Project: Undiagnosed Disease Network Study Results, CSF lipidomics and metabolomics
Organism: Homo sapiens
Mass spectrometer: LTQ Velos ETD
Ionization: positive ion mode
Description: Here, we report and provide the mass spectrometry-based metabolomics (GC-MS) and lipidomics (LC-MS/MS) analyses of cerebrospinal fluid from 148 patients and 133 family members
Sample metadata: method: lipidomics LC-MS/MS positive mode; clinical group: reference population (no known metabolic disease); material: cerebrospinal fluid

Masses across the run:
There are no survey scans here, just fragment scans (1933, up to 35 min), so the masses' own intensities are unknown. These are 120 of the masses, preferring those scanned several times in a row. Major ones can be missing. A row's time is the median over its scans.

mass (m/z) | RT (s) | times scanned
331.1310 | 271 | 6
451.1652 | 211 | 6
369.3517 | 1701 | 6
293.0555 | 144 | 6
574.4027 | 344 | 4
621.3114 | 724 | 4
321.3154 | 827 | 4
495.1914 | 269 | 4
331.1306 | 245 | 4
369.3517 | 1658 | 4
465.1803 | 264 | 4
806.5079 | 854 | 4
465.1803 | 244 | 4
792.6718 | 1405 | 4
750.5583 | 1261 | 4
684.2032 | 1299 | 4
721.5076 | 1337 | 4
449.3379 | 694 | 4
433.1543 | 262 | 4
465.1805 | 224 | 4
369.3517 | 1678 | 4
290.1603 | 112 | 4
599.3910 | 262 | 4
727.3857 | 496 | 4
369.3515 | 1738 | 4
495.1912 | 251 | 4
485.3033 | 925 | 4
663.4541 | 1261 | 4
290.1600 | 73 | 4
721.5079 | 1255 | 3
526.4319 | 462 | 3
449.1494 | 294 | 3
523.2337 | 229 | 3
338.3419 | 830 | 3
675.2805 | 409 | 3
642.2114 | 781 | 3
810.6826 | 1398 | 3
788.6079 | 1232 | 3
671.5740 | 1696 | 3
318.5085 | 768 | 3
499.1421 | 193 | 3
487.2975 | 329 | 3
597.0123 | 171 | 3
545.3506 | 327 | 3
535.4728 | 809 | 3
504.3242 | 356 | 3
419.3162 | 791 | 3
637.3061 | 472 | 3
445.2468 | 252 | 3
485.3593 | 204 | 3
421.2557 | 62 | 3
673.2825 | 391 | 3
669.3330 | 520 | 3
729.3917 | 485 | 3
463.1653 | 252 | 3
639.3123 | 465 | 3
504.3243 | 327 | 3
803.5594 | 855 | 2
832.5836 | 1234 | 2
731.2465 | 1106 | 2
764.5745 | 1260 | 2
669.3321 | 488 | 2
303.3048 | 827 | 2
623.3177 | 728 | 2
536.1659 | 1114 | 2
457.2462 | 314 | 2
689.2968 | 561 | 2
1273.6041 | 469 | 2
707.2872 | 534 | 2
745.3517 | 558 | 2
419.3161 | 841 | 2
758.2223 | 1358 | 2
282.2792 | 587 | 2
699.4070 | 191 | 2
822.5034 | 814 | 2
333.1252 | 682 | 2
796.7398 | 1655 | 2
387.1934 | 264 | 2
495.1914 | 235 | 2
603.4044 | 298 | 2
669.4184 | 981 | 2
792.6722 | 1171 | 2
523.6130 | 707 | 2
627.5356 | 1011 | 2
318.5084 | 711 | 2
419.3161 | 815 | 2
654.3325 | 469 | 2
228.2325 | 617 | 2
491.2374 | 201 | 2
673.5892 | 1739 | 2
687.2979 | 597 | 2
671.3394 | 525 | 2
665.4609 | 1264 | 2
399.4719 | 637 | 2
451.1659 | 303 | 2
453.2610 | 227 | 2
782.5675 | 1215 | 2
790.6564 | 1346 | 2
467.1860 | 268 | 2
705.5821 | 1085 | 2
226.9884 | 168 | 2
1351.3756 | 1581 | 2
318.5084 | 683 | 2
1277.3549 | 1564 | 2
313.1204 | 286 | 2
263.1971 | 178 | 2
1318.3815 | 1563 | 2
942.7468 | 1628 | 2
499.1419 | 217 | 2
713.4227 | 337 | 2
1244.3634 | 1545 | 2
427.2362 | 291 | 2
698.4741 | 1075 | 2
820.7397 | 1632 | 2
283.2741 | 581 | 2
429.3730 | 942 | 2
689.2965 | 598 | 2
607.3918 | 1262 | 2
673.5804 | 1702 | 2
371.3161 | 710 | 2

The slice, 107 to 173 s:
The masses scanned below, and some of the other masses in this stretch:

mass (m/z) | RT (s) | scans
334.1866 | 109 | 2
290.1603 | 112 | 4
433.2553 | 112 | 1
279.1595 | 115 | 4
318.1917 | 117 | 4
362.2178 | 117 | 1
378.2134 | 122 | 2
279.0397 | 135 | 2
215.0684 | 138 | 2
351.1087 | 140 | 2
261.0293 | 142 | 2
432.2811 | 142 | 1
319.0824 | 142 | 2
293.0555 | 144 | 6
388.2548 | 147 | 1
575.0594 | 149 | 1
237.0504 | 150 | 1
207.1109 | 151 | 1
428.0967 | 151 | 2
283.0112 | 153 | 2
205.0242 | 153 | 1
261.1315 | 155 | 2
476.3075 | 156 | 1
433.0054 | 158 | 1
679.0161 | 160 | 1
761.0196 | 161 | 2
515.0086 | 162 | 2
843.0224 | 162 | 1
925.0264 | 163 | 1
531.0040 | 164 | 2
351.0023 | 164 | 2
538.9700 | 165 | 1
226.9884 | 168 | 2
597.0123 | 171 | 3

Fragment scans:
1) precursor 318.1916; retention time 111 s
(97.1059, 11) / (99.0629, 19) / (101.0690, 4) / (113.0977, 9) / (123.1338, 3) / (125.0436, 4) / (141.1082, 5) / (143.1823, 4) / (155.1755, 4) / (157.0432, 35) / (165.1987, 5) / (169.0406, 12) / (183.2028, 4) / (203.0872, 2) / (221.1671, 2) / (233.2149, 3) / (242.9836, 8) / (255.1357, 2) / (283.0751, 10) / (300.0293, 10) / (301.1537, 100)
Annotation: The ion is C15H28NO6+. A better scan would help confirm this.

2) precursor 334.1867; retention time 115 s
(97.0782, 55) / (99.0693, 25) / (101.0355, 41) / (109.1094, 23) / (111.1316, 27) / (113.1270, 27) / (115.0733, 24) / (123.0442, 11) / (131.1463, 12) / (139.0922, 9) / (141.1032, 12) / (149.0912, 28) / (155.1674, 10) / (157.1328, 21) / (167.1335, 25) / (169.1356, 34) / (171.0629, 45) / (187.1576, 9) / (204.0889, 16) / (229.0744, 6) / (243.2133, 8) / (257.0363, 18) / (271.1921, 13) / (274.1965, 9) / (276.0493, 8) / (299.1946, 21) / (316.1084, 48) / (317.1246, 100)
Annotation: Small ions: 123.0442 C7H7O2+.

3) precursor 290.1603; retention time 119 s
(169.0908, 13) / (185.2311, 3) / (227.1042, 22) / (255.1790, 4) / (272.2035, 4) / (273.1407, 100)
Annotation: The ion is C13H24NO6+. A better scan would help confirm this. Much of the strong signal is not assigned to this ion.

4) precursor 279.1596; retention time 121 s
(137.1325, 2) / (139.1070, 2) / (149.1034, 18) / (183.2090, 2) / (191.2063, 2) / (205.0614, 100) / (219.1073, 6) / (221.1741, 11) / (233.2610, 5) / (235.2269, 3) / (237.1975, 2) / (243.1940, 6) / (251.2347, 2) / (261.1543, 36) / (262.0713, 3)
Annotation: The ion is C16H23O4+. A better scan would help confirm this. Much of the strong signal is not assigned to this ion.

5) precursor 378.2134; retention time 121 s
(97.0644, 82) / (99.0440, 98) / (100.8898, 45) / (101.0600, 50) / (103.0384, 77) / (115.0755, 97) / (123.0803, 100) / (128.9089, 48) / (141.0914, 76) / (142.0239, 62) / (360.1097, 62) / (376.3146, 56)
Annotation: Ion formula probably C17H32NO8+. A better scan would help confirm this.
Fragment ions:
- 97.0644 C6H9O+
- 99.0440 C5H7O2+
- 101.0600 C5H9O2+
- 103.0384 C4H7O3+
- 115.0755 C6H11O2+
- 123.0803 C8H11O+
- 141.0914 C8H13O2+

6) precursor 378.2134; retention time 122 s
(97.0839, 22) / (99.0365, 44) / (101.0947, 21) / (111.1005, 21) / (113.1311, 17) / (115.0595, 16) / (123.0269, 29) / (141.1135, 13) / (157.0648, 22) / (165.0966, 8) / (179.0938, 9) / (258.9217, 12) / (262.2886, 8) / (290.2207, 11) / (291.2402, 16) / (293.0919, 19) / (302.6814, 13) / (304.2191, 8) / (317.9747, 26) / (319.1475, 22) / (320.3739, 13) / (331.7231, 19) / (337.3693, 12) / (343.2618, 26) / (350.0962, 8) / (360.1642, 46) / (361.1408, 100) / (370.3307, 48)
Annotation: Ion formula probably C17H32NO8+. A better scan would help confirm this. Much of the strong signal is not assigned to this ion.

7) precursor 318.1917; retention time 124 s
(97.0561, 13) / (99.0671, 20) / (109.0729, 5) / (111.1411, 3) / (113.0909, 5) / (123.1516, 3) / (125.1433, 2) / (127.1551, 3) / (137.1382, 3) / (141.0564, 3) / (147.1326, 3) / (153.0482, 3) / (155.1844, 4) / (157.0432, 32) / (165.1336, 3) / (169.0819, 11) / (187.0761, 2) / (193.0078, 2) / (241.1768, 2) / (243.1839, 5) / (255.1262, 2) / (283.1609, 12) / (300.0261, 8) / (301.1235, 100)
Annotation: The ion is C15H28NO6+. A better scan would help confirm this. Much of the strong signal is not assigned to this ion.

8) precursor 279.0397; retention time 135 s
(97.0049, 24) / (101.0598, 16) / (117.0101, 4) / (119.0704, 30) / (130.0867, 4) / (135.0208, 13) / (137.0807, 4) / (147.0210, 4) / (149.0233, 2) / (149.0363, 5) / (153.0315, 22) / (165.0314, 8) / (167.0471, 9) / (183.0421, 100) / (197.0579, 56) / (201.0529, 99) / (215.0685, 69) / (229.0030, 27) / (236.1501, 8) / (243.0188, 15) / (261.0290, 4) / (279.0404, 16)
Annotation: Candidate ion formulas, none certain: C6H17O8P2+, score 0.71. Top candidate: [M+H]+ of C6H16O8P2. Under C6H17O8P2+: peaks explained: 261.0290 C6H15O7P2+, 243.0188 C6H13O6P2+, 229.0030 C5H11O6P2+, 197.0579 C6H14O5P+, 183.0421 C5H12O5P+, 167.0471 C5H12O4P+, 165.0314 C5H10O4P+, 153.0315 C4H10O4P+, 149.0363 C5H10O3P+, 137.0807 C5H13O4+, 135.0208 C4H8O3P+, 119.0704 C5H11O3+, 101.0598 C5H9O2+, 97.0049 CH6O3P+. Mass differences fit 2 H2O to 243.0188.

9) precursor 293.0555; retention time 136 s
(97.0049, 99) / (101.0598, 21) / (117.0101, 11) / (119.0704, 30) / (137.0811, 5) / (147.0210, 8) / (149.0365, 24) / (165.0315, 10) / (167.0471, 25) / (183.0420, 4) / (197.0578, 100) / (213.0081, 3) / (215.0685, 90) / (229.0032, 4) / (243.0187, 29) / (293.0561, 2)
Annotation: Candidate ion formulas, none certain: C7H19O8P2+, score 0.57. Top candidate: [M+H]+ of C7H18O8P2. Under C7H19O8P2+: assigned ions: 243.0187 C6H13O6P2+, 229.0032 C5H11O6P2+, 197.0578 C6H14O5P+, 183.0420 C5H12O5P+, 167.0471 C5H12O4P+, 165.0315 C5H10O4P+, 149.0365 C5H10O3P+, 147.0210 C5H8O3P+, 137.0811 C5H13O4+, 119.0704 C5H11O3+, 101.0598 C5H9O2+, 97.0049 CH6O3P+.

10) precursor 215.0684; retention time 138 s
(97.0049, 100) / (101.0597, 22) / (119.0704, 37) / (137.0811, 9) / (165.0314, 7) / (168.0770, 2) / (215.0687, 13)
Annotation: Ion formula probably C6H16O6P+. Likely class: Organic phosphonic acids and derivatives.
Fragment ions:
- 97.0049 CH6O3P+
- 101.0597 C5H9O2+
- 119.0704 C5H11O3+
- 165.0314 C5H10O4P+
- 215.0687 precursor

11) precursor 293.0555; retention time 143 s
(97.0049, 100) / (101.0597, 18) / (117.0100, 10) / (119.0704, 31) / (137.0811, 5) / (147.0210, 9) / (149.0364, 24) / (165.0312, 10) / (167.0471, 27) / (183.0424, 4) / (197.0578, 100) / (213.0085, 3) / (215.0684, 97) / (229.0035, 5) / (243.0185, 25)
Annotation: Ion formula probably C7H19O8P2+. Another ion of the same compound would help confirm this.
Fragment ions:
- 97.0049 CH6O3P+
- 101.0597 C5H9O2+
- 119.0704 C5H11O3+
- 137.0811 C5H13O4+
- 147.0210 C5H8O3P+
- 149.0364 C5H10O3P+
- 165.0312 C5H10O4P+
- 167.0471 C5H12O4P+
- 197.0578 C6H14O5P+
- 229.0035 C5H11O6P2+
- 243.0185 C6H13O6P2+

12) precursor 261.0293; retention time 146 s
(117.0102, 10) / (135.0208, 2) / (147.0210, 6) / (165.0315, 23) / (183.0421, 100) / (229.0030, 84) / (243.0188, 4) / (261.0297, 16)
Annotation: Reads as metal adduct ion.

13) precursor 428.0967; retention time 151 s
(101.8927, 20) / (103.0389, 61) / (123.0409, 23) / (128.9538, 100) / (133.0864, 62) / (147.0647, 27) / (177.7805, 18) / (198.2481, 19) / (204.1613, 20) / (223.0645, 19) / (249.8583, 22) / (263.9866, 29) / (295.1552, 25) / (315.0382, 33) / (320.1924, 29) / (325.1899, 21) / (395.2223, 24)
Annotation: Small ions: 133.0864 C6H13O3+, 103.0389 C4H7O3+. Possible markers: 133.0864 (polyethylene glycol unit).

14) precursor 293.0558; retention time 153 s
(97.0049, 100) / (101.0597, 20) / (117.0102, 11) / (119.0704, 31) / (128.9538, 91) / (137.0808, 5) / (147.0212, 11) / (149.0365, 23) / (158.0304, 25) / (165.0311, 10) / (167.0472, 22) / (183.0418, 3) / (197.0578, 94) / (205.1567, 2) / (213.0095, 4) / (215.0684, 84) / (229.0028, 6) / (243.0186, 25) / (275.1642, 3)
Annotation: Ion formula probably C7H19O8P2+. Another ion of the same compound would help confirm this.
Fragment ions:
- 97.0049 CH6O3P+
- 101.0597 C5H9O2+
- 119.0704 C5H11O3+
- 137.0808 C5H13O4+
- 147.0212 C5H8O3P+
- 149.0365 C5H10O3P+
- 165.0311 C5H10O4P+
- 167.0472 C5H12O4P+
- 197.0578 C6H14O5P+
- 229.0028 C5H11O6P2+
- 243.0186 C6H13O6P2+

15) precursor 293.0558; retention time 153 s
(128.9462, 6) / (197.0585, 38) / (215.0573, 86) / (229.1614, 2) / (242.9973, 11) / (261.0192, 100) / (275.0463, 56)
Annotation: Ion formula probably C7H19O8P2+. Another ion of the same compound would help confirm this. Much of the strong signal is not assigned to this ion.

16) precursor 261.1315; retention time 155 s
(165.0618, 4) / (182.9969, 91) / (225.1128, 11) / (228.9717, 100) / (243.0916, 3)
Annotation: The ion is C10H22NaO6+. Another ion of the same compound would help confirm this. Much of the strong signal is not assigned to this ion.

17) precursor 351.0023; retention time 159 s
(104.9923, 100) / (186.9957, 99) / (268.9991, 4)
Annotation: Probably not a sample metabolite as such: salt cluster ion, C8H12O8Na5+.

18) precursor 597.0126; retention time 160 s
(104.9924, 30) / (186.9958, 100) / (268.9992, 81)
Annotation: Probably not a sample metabolite as such: salt cluster ion, C14H21O14Na8+.

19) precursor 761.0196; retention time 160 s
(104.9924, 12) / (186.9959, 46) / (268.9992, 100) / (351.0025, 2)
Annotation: Probably not a sample metabolite as such: salt cluster ion, C18H27O18Na10+.

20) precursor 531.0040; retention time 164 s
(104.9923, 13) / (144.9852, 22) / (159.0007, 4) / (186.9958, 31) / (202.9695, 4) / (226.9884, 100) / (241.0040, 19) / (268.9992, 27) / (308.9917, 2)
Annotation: Reads as inorganic or metal-containing ion. A better scan would help confirm this.

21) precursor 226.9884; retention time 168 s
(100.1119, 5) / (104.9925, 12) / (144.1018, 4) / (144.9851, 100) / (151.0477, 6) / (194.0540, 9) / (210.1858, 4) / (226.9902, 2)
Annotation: Probably not a sample metabolite as such: salt cluster ion, C4H7O5Na4+. A better scan would help confirm this.

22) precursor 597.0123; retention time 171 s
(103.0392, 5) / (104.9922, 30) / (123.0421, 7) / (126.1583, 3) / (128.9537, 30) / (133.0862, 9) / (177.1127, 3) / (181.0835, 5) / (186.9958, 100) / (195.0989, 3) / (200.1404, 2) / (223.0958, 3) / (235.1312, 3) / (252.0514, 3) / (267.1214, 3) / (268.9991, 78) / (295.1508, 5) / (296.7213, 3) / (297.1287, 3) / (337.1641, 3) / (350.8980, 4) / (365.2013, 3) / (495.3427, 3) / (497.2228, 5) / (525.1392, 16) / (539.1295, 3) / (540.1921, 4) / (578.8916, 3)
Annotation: Probably not a sample metabolite as such: salt cluster ion, C14H21O14Na8+. A better scan would help confirm this.

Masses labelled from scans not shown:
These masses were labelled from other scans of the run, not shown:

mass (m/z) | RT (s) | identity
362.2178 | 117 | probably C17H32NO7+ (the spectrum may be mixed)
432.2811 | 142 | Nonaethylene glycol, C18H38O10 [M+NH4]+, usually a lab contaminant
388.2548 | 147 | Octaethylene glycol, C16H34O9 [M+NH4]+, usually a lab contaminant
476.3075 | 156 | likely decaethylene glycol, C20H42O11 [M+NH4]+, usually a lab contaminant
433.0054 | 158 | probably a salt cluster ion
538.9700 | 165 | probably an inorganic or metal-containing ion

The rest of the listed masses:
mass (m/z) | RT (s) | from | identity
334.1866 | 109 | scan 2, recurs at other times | unlabelled (perhaps background, or a peak's tail)
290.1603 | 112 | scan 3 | probably C13H24NO6+ (the spectrum may be mixed)
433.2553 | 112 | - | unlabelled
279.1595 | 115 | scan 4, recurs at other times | probably C16H23O4+ (the spectrum may be mixed) (perhaps background, or a peak's tail)
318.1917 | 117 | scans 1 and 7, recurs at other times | probably C15H28NO6+ (perhaps background, or a peak's tail)
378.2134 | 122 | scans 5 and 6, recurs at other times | tentatively C17H32NO8+ (perhaps background, or a peak's tail)
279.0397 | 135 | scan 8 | unlabelled
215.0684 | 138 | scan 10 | tentatively C6H16O6P+
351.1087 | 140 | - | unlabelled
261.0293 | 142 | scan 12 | probably a metal adduct ion
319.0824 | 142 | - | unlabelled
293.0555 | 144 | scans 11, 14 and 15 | tentatively C7H19O8P2+
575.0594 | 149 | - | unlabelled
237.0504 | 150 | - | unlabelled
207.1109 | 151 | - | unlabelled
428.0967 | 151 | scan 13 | unlabelled
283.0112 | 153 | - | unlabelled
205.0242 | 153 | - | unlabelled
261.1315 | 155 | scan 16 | probably C10H22NaO6+ (the spectrum may be mixed)
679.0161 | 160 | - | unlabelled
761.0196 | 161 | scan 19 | probably a salt cluster ion
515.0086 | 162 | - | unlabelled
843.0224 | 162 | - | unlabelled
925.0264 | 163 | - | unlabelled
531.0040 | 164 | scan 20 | probably an inorganic or metal-containing ion
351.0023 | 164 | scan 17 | probably a salt cluster ion
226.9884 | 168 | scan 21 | probably a salt cluster ion
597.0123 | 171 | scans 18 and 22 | probably a salt cluster ion